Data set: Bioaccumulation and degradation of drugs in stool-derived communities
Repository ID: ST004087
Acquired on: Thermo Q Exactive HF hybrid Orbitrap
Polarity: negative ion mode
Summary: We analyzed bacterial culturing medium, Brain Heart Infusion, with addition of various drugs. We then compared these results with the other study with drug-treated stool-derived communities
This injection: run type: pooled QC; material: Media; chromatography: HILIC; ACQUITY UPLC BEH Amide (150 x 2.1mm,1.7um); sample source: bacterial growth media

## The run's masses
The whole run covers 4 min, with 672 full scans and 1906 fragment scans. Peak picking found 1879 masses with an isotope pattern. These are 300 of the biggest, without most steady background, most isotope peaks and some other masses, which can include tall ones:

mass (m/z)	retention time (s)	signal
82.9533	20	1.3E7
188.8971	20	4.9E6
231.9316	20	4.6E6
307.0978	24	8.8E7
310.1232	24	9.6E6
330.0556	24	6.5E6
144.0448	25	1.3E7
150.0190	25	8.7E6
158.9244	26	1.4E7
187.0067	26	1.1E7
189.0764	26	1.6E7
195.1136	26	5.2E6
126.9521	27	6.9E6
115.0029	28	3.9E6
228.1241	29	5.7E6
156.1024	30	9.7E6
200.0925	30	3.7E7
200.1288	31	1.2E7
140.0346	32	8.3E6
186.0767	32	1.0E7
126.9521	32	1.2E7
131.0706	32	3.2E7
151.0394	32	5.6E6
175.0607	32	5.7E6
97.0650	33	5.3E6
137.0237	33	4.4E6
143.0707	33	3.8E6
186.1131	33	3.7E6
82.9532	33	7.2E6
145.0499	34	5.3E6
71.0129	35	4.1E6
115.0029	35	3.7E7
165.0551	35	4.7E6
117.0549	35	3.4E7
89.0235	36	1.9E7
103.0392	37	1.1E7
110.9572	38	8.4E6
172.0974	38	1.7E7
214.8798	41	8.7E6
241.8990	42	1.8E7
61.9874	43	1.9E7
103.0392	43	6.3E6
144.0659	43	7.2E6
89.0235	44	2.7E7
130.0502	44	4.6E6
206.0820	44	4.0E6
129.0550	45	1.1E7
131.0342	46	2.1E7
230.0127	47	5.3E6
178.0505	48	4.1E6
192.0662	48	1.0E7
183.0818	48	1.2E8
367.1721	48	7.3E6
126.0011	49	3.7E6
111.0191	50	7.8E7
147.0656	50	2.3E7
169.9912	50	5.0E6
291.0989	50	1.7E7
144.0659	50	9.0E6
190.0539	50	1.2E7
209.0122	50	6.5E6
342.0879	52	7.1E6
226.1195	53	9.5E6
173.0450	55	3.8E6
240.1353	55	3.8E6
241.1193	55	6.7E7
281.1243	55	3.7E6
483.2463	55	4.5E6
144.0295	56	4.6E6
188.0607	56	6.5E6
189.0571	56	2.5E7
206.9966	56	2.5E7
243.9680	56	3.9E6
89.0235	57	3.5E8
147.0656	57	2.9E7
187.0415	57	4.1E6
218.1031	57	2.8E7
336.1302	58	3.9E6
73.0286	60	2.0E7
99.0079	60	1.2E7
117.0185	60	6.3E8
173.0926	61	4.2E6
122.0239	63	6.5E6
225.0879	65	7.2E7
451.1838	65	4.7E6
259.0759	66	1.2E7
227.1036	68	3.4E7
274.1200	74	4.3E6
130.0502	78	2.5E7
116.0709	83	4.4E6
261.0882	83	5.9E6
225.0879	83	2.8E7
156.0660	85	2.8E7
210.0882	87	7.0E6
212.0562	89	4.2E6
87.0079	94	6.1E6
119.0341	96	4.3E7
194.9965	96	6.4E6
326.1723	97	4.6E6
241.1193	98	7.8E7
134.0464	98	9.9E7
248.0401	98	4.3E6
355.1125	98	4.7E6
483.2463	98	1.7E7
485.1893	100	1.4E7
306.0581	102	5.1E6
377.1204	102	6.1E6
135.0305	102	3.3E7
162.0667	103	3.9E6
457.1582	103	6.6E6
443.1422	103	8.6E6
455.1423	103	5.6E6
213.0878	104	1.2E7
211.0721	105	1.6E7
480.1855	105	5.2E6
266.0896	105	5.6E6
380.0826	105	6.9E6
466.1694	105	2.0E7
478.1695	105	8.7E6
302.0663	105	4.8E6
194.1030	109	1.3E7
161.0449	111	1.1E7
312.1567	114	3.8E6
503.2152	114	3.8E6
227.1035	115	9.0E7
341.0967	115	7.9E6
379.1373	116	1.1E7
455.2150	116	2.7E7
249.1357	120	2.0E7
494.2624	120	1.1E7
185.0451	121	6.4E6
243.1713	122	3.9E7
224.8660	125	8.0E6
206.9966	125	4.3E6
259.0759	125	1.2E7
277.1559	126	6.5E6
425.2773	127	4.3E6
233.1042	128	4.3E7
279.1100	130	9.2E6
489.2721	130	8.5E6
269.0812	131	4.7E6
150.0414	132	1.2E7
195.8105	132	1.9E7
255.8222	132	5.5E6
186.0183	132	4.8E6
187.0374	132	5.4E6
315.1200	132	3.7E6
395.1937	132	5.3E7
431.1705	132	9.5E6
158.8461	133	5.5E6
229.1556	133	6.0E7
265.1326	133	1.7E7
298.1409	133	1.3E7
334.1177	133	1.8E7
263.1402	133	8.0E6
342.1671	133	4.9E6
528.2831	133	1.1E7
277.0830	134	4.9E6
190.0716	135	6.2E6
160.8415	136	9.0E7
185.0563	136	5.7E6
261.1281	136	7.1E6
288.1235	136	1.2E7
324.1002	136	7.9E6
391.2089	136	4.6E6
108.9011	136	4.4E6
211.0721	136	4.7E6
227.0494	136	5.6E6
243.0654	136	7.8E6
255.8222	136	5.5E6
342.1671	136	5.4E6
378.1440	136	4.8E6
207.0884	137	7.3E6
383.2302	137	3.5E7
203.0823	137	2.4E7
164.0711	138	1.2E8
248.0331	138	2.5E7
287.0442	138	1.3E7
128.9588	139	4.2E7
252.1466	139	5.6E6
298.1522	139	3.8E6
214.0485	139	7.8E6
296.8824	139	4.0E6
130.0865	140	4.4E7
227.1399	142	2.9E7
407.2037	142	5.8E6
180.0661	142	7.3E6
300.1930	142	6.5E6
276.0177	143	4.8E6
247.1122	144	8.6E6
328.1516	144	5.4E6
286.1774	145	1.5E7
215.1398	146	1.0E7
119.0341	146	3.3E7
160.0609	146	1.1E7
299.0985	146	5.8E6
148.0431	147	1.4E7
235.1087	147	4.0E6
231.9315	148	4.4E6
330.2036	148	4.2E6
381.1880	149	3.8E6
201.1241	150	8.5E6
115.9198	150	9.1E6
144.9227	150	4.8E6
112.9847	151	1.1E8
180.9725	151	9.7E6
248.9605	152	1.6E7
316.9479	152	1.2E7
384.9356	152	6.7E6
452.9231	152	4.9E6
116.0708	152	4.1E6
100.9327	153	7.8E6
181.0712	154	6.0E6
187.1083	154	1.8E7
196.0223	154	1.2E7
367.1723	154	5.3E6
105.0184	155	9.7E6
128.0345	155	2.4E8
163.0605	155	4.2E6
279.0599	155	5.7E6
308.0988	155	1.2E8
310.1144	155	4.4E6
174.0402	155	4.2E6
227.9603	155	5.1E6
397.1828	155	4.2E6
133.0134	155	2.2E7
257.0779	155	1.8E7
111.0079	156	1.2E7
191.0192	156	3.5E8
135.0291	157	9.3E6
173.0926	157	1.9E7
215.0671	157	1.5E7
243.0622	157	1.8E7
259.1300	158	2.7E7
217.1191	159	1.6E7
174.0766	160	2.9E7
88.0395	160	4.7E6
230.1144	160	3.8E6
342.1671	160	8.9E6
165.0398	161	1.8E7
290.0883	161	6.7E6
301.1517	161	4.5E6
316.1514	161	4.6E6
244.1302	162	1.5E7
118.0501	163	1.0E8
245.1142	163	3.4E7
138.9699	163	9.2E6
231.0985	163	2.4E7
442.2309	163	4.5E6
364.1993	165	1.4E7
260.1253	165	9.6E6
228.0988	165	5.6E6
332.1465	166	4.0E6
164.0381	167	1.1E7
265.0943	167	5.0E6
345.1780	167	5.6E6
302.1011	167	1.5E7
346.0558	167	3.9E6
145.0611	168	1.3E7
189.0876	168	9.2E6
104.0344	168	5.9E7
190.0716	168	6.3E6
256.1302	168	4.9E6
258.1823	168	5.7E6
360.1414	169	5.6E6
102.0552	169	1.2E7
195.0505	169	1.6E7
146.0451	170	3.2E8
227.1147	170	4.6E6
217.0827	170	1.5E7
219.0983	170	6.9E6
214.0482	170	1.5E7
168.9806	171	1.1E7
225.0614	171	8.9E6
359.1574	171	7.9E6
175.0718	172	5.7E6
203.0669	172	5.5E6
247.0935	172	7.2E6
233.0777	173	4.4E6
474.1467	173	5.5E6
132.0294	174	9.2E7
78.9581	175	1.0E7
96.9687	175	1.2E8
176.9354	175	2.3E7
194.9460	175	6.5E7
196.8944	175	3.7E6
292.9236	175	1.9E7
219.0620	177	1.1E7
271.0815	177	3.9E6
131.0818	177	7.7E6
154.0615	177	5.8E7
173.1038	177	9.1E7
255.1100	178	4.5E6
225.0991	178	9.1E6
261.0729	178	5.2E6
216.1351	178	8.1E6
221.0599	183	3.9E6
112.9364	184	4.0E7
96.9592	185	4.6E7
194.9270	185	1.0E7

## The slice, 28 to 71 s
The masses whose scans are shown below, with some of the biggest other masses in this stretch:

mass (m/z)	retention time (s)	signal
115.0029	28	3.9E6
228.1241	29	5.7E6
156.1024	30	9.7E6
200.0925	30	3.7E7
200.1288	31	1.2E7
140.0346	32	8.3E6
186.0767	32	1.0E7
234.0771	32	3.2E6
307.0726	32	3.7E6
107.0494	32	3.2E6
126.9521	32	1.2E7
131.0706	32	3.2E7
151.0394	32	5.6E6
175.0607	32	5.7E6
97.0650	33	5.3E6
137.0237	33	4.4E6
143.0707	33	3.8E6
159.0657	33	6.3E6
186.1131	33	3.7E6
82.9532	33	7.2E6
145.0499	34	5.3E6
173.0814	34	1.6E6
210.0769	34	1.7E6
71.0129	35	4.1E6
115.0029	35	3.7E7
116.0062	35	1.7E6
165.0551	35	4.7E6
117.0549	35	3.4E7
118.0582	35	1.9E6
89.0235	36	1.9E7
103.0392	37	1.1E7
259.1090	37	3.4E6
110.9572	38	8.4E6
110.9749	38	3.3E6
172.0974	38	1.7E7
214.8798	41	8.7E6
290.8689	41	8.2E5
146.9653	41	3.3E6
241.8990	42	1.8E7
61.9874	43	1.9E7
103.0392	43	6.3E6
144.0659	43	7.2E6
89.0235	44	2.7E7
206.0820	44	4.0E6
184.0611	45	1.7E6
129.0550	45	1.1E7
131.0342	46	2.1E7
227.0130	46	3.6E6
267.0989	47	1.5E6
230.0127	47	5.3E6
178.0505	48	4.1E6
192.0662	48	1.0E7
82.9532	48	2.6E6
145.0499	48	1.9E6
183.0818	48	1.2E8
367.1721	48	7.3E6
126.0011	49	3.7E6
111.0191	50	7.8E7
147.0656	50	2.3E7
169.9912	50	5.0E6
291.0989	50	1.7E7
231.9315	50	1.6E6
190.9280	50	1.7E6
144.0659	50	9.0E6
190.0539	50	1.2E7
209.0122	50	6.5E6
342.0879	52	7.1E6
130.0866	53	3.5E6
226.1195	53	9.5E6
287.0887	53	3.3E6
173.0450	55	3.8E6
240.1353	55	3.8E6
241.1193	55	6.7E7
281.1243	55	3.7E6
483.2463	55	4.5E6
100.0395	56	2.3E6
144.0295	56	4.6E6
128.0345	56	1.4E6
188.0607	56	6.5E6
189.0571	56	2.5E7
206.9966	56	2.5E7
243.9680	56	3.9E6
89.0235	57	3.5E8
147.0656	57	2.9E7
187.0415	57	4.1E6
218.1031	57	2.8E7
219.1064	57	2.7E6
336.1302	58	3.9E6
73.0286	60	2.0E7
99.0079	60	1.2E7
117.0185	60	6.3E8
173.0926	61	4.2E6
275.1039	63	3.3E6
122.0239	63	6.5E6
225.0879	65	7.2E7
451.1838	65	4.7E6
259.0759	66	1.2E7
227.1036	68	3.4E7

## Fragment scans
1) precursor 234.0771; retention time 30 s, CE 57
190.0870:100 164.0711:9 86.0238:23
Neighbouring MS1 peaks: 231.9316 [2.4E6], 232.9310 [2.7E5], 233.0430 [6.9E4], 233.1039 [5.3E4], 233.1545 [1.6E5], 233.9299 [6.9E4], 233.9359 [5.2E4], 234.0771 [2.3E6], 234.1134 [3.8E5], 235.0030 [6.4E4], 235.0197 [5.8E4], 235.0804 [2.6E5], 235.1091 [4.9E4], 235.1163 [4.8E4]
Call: Ion C12H12NO4-, likely [M-H]- of C12H13NO4; structure open. (p = 0.99).
Assigned peaks: 190.0870: C11H12NO2- loss of CO2; 164.0711: C9H10NO2- loss of C3H2O2; 86.0238: C3H4NO2- loss of C9H8O2
Candidates for C12H13NO4 [M-H]-, with the chance of each: 29% 2-(2-oxopropanoylamino)-3-phenylpropanoic acid, CC(=O)C(=O)NC(Cc1ccccc1)C(=O)O; 5% 2-[[(2S)-oxirane-2-carbonyl]amino]-3-phenylpropanoic acid, O=C(O)C(Cc1ccccc1)NC(=O)C1CO1; 4% 2-(2-carboxyethylideneamino)-3-phenylpropanoic acid, O=C(O)CC=NC(Cc1ccccc1)C(=O)O; 62% something else

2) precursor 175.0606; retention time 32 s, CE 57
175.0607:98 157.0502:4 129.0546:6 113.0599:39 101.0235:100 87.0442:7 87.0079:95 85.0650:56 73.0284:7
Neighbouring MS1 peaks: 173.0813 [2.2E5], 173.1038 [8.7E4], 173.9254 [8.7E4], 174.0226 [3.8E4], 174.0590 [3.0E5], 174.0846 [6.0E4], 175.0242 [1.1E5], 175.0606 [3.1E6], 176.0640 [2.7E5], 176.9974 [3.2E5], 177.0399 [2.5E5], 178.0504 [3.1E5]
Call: The ion is C7H11O5-. (p = 1.00).
Assigned peaks: 175.0607: precursor; 157.0502: C7H9O4- loss of H2O; 129.0546: C6H9O3- loss of CH2O2; 113.0599: C6H9O2- loss of CH2O3; 101.0235: C4H5O3- loss of C3H6O2; 87.0442: C4H7O2- loss of C3H4O3; 87.0079: C3H3O3- loss of C4H8O2; 85.0650: C5H9O- loss of C2H2O4; 73.0284: C3H5O2- loss of C4H6O3

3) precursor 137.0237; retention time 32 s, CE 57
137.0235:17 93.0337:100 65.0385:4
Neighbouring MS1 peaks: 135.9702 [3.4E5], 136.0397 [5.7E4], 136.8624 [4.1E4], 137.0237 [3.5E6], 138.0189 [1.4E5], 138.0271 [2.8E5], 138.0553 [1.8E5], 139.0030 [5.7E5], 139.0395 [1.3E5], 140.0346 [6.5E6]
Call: Ion C7H5O3-, likely [M-H]- of C7H6O3; structure open. (p = 0.94).
Assigned peaks: 137.0235: precursor; 93.0337: C6H5O- loss of CO2; 65.0385: C5H5- loss of C2O3
Candidates for C7H6O3 [M-H]-, with the chance of each: 36% Salicylic acid, O=C(O)c1ccccc1O; 11% 7-oxabicyclo[4.1.0]hepta-2,4-diene-2-carboxylic acid, O=C(O)C1=CC=CC2OC12; 8% 4-Hydroxybenzoic acid, O=C(O)c1ccc(O)cc1; 45% something else

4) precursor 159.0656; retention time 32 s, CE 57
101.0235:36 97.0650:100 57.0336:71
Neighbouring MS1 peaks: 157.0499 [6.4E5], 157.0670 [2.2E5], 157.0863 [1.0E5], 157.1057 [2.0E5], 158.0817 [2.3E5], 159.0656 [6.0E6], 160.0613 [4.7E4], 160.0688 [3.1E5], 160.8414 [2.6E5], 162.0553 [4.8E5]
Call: The ion is C7H11O4-. (p = 1.00).
Assigned peaks: 101.0235: C4H5O3- loss of C3H6O; 97.0650: C6H9O- loss of CH2O3; 57.0336: C3H5O- loss of C4H6O3

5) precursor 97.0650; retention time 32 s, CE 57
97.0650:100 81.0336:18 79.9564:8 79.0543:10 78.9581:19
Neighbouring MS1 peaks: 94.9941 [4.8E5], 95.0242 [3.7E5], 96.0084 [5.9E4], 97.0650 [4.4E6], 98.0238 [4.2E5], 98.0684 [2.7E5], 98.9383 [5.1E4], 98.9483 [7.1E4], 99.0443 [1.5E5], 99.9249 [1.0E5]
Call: Elutes with scan 4, whose fragments include this mass, so it may be a piece broken off in the ion source. Without that clue: The ion is C6H9O-. (p = 0.90).
Assigned peaks: 97.0650: precursor; 81.0336: C5H5O- loss of CH4; 79.0543: C6H7- loss of H2O

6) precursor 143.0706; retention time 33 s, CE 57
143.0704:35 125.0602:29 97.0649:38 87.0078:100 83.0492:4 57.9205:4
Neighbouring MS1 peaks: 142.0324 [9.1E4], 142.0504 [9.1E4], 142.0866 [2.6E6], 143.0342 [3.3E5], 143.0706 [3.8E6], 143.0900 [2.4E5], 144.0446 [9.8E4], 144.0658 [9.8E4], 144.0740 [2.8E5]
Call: Best ion formula, uncertain: C7H11O3-. (p = 0.90).
Assigned peaks: 143.0704: precursor; 125.0602: C7H9O2- loss of H2O; 97.0649: C6H9O- loss of CH2O2; 87.0078: C3H3O3- loss of C4H8; 83.0492: C5H7O- loss of C2H4O2

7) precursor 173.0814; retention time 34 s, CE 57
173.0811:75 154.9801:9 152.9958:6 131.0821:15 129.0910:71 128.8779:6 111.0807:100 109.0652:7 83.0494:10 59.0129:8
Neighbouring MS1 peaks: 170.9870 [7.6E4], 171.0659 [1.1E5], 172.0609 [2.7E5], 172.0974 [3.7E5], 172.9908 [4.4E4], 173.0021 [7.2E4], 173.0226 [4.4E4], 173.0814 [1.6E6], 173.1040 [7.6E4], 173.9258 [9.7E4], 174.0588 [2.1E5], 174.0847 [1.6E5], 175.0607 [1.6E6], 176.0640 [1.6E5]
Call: Ion C8H13O4-, likely [M-H]- of C8H14O4; structure open. (p = 1.00).
Assigned peaks: 173.0811: precursor; 129.0910: C7H13O2- loss of CO2; 111.0807: C7H11O- loss of CH2O3; 109.0652: C7H9O- loss of CH2O2 + H2O; 83.0494: C5H7O- loss of C3H6O3; 59.0129: C2H3O2- loss of C6H10O2
Candidates for C8H14O4 [M-H]-, with the chance of each: 6% Suberic acid, O=C(O)CCCCCCC(=O)O; 5% 2-Ethyladipic acid, CCC(CCCC(=O)O)C(=O)O; 89% something else

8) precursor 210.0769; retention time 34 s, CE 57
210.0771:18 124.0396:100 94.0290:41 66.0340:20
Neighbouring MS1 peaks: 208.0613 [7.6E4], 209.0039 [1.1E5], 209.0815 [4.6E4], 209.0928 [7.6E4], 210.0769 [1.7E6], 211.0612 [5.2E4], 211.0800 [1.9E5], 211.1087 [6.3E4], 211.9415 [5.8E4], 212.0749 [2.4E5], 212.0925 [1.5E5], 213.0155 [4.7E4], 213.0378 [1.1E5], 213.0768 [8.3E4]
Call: The ion is C10H12NO4-. (p = 1.00).
Assigned peaks: 210.0771: precursor; 124.0396: C6H6NO2- loss of C4H6O2; 94.0290: C5H4NO- loss of C5H8O3; 66.0340: C4H4N- loss of C6H8O4

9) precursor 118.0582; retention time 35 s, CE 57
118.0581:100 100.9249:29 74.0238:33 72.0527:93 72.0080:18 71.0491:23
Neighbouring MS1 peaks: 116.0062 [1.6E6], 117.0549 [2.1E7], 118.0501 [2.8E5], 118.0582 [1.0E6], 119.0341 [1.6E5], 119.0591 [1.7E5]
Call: The ion is C5H9O3-. The selected precursor is its M+1 isotope peak.

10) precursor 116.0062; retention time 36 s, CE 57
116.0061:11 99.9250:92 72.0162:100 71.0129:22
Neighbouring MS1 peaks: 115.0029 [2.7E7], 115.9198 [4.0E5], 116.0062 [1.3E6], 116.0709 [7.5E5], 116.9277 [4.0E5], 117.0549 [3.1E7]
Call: Best ion formula, uncertain: C4H3O4-. The selected precursor is its M+1 isotope peak.

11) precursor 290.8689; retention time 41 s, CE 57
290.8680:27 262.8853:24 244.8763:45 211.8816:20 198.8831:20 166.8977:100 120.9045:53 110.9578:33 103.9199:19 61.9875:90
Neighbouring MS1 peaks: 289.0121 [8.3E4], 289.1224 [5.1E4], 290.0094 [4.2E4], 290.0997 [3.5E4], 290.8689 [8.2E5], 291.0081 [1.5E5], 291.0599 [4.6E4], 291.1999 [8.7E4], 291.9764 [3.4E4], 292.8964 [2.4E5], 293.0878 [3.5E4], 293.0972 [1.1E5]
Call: Likely inorganic or metal-containing ion. (p = 0.80)

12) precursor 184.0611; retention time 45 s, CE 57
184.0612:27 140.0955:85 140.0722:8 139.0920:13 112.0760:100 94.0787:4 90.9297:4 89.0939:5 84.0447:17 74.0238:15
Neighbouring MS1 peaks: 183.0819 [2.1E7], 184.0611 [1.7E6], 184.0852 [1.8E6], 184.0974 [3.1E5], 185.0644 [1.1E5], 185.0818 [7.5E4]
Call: Ion C8H10NO4-, likely [M-H]- of C8H11NO4; structure open. (p = 0.88) Likely class: Carboxylic acids and derivatives. The spectrum may be mixed.
Assigned peaks: 184.0612: precursor; 112.0760: C6H10NO- loss of C2O3; 84.0447: C4H6NO- loss of C4H4O3; 74.0238: C2H4NO2- loss of C6H6O2
Candidates for C8H11NO4 [M-H]-, with the chance of each: 17% CC=CCC(=O)C(=O)NCC(=O)O (in silico); 6% 2-(2,7-dioxoazepan-1-yl)acetic acid, O=C(O)CN1C(=O)CCCCC1=O; 77% something else

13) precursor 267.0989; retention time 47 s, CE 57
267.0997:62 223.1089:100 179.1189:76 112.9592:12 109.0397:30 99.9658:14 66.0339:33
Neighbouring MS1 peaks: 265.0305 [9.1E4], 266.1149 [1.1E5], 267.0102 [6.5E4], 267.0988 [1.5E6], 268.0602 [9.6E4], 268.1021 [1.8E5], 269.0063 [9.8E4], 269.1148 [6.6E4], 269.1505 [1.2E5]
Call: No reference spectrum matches. Formula candidates: C12H15N2O5-, score 0.84. The first would be C12H16N2O5 as [M-H]-. If C12H15N2O5-: peaks explained: 223.1089 C11H15N2O3-, 179.1189 C10H15N2O-, 109.0397 C5H5N2O-, 66.0339 C4H4N-. Mass differences fit CO2 to 223.1089.

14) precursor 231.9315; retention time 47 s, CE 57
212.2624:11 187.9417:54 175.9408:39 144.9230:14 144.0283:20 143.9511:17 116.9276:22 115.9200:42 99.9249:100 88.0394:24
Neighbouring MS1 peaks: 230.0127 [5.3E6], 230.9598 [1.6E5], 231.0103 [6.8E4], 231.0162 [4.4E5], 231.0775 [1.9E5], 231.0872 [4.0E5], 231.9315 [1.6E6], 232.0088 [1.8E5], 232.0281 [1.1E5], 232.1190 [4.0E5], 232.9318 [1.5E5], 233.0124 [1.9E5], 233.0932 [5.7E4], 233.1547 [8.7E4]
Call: Likely inorganic or metal-containing ion. (p = 0.80)

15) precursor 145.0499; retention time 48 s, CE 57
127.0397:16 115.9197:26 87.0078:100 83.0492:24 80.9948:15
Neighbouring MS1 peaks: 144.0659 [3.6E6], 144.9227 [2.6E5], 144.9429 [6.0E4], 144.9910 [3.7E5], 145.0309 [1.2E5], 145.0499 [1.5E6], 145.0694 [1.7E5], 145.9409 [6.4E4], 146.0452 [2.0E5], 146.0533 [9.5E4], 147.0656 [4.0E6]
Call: Best ion formula, uncertain: C6H9O4-. (p = 0.87).
Assigned peaks: 127.0397: C6H7O3- loss of H2O; 87.0078: C3H3O3- loss of C3H6O; 83.0492: C5H7O- loss of CH2O3

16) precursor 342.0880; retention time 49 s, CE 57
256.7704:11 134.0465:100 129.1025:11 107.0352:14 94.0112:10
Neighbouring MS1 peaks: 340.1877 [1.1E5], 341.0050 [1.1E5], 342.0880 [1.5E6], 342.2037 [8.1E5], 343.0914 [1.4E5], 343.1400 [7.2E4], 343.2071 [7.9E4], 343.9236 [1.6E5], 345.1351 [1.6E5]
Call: Best ion formula, uncertain: C12H16N5O5S-. (p = 0.84).
Assigned peaks: 134.0465: C5H4N5-; 129.1025: C6H13N2O-

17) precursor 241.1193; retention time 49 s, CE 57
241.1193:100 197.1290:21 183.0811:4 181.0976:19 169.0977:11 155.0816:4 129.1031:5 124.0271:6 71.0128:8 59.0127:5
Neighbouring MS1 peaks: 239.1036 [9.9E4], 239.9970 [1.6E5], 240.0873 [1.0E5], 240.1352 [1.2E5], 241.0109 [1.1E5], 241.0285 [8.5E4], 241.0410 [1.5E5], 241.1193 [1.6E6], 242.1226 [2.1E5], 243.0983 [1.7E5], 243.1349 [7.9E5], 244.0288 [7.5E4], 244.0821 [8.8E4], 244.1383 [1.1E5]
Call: The ion is C11H17N2O4-. (p = 1.00).
Assigned peaks: 241.1193: precursor; 197.1290: C10H17N2O2- loss of CO2; 181.0976: C9H13N2O2- loss of C2H4O2; 169.0977: C8H13N2O2- loss of C3H4O2; 155.0816: C7H11N2O2- loss of C4H6O2; 129.1031: C6H13N2O- loss of C5H4O3; 124.0271: C5H4N2O2-•; 71.0128: C3H3O2- loss of C8H14N2O2; 59.0127: C2H3O2- loss of C9H14N2O2

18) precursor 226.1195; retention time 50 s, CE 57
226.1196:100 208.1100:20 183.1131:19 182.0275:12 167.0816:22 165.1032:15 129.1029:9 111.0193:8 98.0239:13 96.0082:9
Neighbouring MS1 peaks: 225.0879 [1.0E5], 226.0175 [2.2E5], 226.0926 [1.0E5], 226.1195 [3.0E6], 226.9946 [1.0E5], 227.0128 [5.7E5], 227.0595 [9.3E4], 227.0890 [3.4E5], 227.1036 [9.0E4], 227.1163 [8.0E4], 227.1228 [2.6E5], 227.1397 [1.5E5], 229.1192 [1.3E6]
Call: Ion C10H16N3O3-, likely [M-H]- of C10H17N3O3; structure open. (p = 0.97).
Assigned peaks: 226.1196: precursor; 183.1131: C9H15N2O2- loss of HNCO; 167.0816: C8H11N2O2- loss of C2H5NO; 165.1032: C9H13N2O- loss of CH3NO2; 129.1029: C6H13N2O- loss of C4H3NO2; 111.0193: C4H3N2O2- loss of C6H13NO; 98.0239: C4H4NO2- loss of C6H12N2O; 96.0082: C4H2NO2- loss of C6H14N2O
Candidates for C10H17N3O3 [M-H]-, with the chance of each: 44% CC(C)CC1NC(=O)C(CC(N)=O)NC1=O; 21% Cordycedipeptide A, CCC(C)C1NC(=O)C(CC(N)=O)NC1=O; 35% something else

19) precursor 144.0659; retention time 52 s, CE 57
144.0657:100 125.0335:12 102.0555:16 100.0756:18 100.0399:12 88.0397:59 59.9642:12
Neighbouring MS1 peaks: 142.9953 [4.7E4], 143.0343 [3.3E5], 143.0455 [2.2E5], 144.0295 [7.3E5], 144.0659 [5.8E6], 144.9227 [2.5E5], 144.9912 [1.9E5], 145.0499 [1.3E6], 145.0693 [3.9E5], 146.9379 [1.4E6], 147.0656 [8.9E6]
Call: Ion C6H10NO3-, likely [M-H]- of C6H11NO3; structure open. (p = 0.96). Likely class: Carboxylic acids and derivatives.
Assigned peaks: 144.0657: precursor; 102.0555: C4H8NO2- loss of C2H2O; 100.0756: C5H10NO- loss of CO2; 100.0399: C4H6NO2- loss of C2H4O; 88.0397: C3H6NO2- loss of C3H4O
Candidates for C6H11NO3 [M-H]-, with the chance of each: 43% N-Propionylalanine, CCC(=O)NC(C)C(=O)O; 3% 4-acetamidobutanoate, CC(=O)NCCCC(=O)O; 54% something else

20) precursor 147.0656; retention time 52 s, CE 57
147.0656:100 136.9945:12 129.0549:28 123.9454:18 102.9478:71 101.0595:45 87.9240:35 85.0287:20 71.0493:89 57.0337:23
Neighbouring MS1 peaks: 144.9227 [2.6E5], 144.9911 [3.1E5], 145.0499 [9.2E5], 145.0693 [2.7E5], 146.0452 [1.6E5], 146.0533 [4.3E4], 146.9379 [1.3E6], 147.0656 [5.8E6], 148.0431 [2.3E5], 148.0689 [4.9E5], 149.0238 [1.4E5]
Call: The ion is C6H11O4-. (p = 1.00).
Assigned peaks: 147.0656: precursor; 129.0549: C6H9O3- loss of H2O; 101.0595: C5H9O2- loss of CH2O2; 85.0287: C4H5O2- loss of C2H6O2; 71.0493: C4H7O- loss of C2H4O3; 57.0337: C3H5O- loss of C3H6O3

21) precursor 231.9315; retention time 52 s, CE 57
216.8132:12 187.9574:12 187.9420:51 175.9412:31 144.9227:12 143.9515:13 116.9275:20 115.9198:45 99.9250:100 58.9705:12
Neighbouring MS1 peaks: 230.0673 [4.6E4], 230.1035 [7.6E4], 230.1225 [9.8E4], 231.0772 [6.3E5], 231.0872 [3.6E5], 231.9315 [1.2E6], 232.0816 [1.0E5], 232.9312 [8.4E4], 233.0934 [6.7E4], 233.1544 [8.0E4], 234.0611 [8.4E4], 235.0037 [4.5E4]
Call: Likely inorganic or metal-containing ion. (p = 0.80)

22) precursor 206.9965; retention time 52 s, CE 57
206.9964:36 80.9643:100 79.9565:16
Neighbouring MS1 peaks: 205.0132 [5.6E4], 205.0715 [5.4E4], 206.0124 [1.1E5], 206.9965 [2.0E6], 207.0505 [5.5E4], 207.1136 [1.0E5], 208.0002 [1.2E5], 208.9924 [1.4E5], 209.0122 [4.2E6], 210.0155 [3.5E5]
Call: Ion C6H7O6S-, likely [M-H]- of C6H8O6S; structure open. (p = 0.99).
Assigned peaks: 206.9964: precursor; 80.9643: HO3S- loss of C6H6O3
Candidates for C6H8O6S [M-H]-, with the chance of each: 31% hydroxy-[5-(hydroxymethyl)furan-2-yl]methanesulfonic acid, O=S(=O)(O)C(O)c1ccc(CO)o1; 5% 2-(2,5-dioxooxolan-3-yl)ethanesulfonic acid, O=C1CC(CCS(=O)(=O)O)C(=O)O1; 5% (4-methyl-2,5-dioxooxolan-3-yl)methanesulfonic acid, CC1C(=O)OC(=O)C1CS(=O)(=O)O; 3% 4.5-Dimethyl-3-hydroxy-2,5-dihydrofuran-2-one sulfate, CC1=C(OS(=O)(=O)O)C(=O)OC1C; 56% something else

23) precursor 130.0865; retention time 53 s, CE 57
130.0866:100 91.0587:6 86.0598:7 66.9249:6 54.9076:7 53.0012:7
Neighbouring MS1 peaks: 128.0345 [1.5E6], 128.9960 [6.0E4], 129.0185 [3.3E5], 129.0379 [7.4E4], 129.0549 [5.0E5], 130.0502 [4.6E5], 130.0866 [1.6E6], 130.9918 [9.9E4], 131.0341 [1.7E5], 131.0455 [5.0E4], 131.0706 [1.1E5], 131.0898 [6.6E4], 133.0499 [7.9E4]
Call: The ion is C6H12NO2-. This scan alone may not settle the call.

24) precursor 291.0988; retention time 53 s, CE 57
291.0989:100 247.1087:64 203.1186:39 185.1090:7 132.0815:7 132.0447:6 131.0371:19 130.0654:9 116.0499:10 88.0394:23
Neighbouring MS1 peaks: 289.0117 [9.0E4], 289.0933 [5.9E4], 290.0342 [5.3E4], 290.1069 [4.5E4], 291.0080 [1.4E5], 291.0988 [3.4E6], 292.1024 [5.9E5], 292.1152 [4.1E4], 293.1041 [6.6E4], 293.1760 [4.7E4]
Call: Best ion formula, uncertain: C14H15N2O5-. (p = 0.56).
Assigned peaks: 291.0989: precursor; 247.1087: C13H15N2O3- loss of CO2; 203.1186: C12H15N2O- loss of C2O4; 132.0815: C9H10N- loss of C5H5NO5; 132.0447: C8H6NO- loss of C6H9NO4; 131.0371: C8H5NO-•; 130.0654: C9H8N- loss of C5H7NO5; 116.0499: C8H6N- loss of C6H9NO5; 88.0394: C3H6NO2-

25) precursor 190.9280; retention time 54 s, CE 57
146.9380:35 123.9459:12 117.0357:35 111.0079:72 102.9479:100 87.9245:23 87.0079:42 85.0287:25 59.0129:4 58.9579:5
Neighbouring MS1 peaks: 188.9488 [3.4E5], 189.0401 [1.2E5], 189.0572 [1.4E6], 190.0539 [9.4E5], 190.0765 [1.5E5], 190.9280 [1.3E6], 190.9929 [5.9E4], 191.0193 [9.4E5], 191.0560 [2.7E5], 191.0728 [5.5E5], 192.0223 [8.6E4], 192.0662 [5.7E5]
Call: Likely inorganic or metal-containing ion. (p = 0.80) The spectrum may be mixed.

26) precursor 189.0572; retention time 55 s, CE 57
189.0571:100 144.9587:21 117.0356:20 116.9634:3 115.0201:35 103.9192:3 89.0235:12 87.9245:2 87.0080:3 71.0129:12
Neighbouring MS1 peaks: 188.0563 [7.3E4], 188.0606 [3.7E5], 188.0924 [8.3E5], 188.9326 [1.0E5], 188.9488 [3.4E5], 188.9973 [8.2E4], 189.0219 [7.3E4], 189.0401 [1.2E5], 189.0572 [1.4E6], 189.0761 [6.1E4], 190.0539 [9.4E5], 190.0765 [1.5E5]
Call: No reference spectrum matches. No formula scored well.

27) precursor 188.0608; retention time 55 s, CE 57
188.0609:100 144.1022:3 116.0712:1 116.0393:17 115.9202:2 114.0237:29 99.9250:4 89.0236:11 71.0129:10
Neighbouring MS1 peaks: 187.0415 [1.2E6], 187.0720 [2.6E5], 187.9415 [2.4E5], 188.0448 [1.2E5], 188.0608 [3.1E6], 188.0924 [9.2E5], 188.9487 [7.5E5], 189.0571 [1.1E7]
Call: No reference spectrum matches. No formula scored well.

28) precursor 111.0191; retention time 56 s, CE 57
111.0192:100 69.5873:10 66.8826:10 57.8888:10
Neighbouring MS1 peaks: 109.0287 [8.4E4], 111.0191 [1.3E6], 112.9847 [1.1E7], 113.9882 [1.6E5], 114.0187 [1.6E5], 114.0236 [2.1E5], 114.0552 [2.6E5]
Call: Best ion formula, uncertain: C4H3N2O2-. This scan alone may not settle the call.

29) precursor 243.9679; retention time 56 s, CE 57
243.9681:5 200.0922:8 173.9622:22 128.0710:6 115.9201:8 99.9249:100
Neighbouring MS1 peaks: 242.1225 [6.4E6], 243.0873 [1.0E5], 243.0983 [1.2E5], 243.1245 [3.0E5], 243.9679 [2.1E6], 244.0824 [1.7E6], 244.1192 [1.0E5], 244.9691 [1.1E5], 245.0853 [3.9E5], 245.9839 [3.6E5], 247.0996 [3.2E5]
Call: Likely inorganic or metal-containing ion. (p = 0.80)

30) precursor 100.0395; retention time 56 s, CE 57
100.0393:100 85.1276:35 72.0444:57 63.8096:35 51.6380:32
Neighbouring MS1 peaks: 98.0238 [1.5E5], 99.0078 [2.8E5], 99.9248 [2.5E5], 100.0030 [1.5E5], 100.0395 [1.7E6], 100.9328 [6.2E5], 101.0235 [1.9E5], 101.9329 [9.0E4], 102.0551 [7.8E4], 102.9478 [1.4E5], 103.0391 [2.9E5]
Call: Best ion formula, uncertain: C4H6NO2-. May be an in-source fragment.

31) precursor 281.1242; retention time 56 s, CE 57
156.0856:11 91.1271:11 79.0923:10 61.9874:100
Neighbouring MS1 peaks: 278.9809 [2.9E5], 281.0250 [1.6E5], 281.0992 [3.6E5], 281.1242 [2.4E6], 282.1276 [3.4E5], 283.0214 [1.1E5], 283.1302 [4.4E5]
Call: Best ion formula, uncertain: C12H17N4O4-. (p = 0.54)

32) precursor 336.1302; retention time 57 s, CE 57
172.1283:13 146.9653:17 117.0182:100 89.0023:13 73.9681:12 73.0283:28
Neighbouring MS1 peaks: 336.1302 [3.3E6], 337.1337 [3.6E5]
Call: Best ion formula, uncertain: C13H22NO9-. (p = 0.51).
Assigned peaks: 117.0182: C4H5O4-; 73.0283: C3H5O2-

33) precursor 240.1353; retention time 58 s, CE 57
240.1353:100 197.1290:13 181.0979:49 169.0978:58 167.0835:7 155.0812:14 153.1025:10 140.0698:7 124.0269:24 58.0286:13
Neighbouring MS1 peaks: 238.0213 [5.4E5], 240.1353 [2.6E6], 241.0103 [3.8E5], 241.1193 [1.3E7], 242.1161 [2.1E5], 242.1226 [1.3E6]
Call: [M-H]- of C11H19N3O3; a weak lead is CC(C)CC1NC(=O)C(CCC(N)=O)NC1=O or something close to it. (p = 0.51). Likely class: Carboxylic acids and derivatives.
Assigned peaks: 240.1353: precursor; 197.1290: C10H17N2O2- loss of HNCO; 181.0979: C9H13N2O2- loss of C2H5NO; 169.0978: C8H13N2O2- loss of C3H5NO; 155.0812: C7H11N2O2- loss of C4H7NO; 153.1025: C8H13N2O- loss of C3H5NO2; 140.0698: C7H10NO2- loss of C4H8N2O; 124.0269: C5H4N2O2-•; 58.0286: C2H4NO- loss of C9H14N2O2

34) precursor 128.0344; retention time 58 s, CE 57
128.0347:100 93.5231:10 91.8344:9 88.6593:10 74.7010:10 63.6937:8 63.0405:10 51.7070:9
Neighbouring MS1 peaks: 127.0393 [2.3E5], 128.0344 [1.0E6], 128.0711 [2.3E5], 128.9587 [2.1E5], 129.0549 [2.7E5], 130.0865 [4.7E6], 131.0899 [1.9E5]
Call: Best ion formula, uncertain: C5H6NO3-. This scan alone may not settle the call.

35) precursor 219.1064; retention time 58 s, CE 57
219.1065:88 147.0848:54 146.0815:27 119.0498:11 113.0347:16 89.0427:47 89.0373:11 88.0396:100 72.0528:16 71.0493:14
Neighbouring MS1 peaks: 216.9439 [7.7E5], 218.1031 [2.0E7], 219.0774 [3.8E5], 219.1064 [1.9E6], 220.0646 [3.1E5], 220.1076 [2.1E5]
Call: Ion C9H16NO5-, likely [M-H]- of C9H17NO5; structure open. The selected precursor is its M+1 isotope peak. (p = 0.82)

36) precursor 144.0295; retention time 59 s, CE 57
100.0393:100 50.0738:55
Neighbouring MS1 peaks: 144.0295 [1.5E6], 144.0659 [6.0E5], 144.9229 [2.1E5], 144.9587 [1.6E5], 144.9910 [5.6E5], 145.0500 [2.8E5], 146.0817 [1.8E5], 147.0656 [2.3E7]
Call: The ion is C5H6NO4-. This scan alone may not settle the call. (p = 0.93).
Assigned peaks: 100.0393: C4H6NO2- loss of CO2

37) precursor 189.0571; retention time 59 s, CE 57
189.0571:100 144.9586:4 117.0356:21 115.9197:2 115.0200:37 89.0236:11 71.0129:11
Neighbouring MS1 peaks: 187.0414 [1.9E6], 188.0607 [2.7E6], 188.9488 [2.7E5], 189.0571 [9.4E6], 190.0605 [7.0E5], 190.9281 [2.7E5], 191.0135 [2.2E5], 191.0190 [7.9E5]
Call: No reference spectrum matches. No formula scored well.

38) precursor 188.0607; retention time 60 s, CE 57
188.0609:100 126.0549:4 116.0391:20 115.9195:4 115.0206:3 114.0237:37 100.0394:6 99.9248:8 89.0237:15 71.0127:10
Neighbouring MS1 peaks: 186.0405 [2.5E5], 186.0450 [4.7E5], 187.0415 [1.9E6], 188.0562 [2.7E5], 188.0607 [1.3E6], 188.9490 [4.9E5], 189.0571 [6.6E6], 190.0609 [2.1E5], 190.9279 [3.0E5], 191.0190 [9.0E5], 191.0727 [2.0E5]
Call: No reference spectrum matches. No formula scored well.

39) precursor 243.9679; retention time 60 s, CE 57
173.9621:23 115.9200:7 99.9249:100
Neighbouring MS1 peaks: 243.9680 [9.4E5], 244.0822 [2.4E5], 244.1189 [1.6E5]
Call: Likely inorganic or metal-containing ion. (p = 0.80)

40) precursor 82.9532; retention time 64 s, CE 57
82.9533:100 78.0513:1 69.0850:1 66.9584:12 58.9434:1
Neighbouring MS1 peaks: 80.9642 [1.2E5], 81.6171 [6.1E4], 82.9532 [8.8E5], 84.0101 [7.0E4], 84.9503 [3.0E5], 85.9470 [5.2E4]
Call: Likely inorganic or metal-containing ion. (p = 0.65)

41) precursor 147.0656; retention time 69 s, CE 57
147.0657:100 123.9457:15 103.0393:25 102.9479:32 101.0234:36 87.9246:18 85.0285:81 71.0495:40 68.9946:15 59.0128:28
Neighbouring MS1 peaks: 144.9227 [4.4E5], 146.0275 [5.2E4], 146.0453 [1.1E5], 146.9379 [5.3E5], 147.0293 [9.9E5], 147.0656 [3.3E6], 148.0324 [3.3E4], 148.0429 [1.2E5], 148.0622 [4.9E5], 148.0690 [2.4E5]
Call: Best ion formula, uncertain: C6H11O4-. (p = 0.88).
Assigned peaks: 147.0657: precursor; 103.0393: C4H7O3- loss of C2H4O; 101.0234: C4H5O3- loss of C2H6O; 85.0285: C4H5O2- loss of C2H6O2; 71.0495: C4H7O- loss of C2H4O3; 59.0128: C2H3O2- loss of C4H8O2

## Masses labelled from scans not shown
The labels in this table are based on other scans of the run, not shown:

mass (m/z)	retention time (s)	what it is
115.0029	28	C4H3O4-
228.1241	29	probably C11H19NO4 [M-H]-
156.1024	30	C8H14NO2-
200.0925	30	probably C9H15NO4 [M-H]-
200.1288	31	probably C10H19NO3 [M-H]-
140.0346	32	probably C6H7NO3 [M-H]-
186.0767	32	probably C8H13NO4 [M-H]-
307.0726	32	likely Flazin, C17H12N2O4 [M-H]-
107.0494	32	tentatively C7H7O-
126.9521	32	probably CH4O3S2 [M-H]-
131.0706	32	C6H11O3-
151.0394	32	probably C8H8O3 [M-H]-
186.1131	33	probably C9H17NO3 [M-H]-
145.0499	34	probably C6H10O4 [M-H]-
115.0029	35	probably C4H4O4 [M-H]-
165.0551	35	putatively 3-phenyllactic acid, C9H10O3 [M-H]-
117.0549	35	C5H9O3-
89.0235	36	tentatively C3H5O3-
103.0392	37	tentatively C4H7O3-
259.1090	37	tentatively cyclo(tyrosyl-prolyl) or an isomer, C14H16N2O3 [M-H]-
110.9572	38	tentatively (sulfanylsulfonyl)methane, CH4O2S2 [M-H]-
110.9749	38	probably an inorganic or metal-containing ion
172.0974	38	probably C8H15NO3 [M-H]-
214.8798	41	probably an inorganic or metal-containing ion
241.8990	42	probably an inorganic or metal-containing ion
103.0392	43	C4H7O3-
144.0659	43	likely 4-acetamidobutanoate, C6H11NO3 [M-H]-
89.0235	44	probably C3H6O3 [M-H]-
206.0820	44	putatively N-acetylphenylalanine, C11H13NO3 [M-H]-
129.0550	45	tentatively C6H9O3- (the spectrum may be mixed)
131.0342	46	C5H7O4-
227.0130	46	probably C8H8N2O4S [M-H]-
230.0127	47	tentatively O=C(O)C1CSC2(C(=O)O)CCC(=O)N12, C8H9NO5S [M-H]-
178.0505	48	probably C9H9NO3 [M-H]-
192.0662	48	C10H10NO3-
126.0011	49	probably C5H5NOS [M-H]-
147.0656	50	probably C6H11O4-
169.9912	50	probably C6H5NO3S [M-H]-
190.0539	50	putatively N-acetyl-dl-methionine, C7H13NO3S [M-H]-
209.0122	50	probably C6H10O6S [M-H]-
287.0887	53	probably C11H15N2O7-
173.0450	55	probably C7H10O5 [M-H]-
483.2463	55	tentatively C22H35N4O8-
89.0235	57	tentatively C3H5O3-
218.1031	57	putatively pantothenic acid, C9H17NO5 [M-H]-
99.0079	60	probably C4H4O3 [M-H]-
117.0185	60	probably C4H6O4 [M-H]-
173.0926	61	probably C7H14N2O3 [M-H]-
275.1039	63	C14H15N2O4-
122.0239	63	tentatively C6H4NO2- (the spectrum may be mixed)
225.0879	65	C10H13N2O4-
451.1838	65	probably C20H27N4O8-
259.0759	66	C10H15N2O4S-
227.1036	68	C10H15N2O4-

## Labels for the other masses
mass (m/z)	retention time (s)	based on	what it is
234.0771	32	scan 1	probably C12H13NO4 [M-H]-
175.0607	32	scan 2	C7H11O5-
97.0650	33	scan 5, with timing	C6H9O-, probably an in-source fragment of the molecule that gives 159.0657 (C7H11O4-)
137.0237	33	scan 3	probably C7H6O3 [M-H]-
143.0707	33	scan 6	tentatively C7H11O3-
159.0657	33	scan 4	C7H11O4-
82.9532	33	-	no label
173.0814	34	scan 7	probably C8H14O4 [M-H]-
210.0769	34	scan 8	C10H12NO4-
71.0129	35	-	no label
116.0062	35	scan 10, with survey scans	probably an isotope peak of 115.0029
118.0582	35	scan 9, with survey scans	probably an isotope peak of 117.0549
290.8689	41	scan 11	probably an inorganic or metal-containing ion
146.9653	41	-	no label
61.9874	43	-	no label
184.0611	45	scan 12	probably C8H11NO4 [M-H]- (the spectrum may be mixed)
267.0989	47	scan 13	no label
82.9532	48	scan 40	probably an inorganic or metal-containing ion
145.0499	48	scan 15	tentatively C6H9O4-
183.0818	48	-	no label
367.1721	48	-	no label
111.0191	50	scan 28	tentatively C4H3N2O2-
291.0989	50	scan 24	tentatively C14H15N2O5-
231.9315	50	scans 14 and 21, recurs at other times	probably an inorganic or metal-containing ion (perhaps background, or a peak's tail)
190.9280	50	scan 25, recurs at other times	probably an inorganic or metal-containing ion (perhaps background, or a peak's tail)
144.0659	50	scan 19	probably C6H11NO3 [M-H]-
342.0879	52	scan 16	tentatively C12H16N5O5S-
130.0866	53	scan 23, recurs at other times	probably C6H12NO2- (perhaps background, or a peak's tail)
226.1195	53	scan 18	probably C10H17N3O3 [M-H]-
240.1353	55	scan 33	tentatively CC(C)CC1NC(=O)C(CCC(N)=O)NC1=O or an isomer, C11H19N3O3 [M-H]-
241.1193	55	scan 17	C11H17N2O4-
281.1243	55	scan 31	tentatively C12H17N4O4-
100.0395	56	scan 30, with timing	C4H6NO2-, probably an in-source fragment of the molecule that gives 144.0295 (C5H6NO4-)
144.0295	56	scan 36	probably C5H6NO4-
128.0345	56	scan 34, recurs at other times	tentatively C5H6NO3- (perhaps background, or a peak's tail)
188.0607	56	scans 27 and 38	no label
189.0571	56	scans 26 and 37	no label
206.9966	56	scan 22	probably C6H8O6S [M-H]-
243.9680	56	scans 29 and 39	probably an inorganic or metal-containing ion
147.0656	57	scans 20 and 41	C6H11O4-
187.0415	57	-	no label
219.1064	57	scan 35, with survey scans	probably an isotope peak of 218.1031
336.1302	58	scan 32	tentatively C13H22NO9-
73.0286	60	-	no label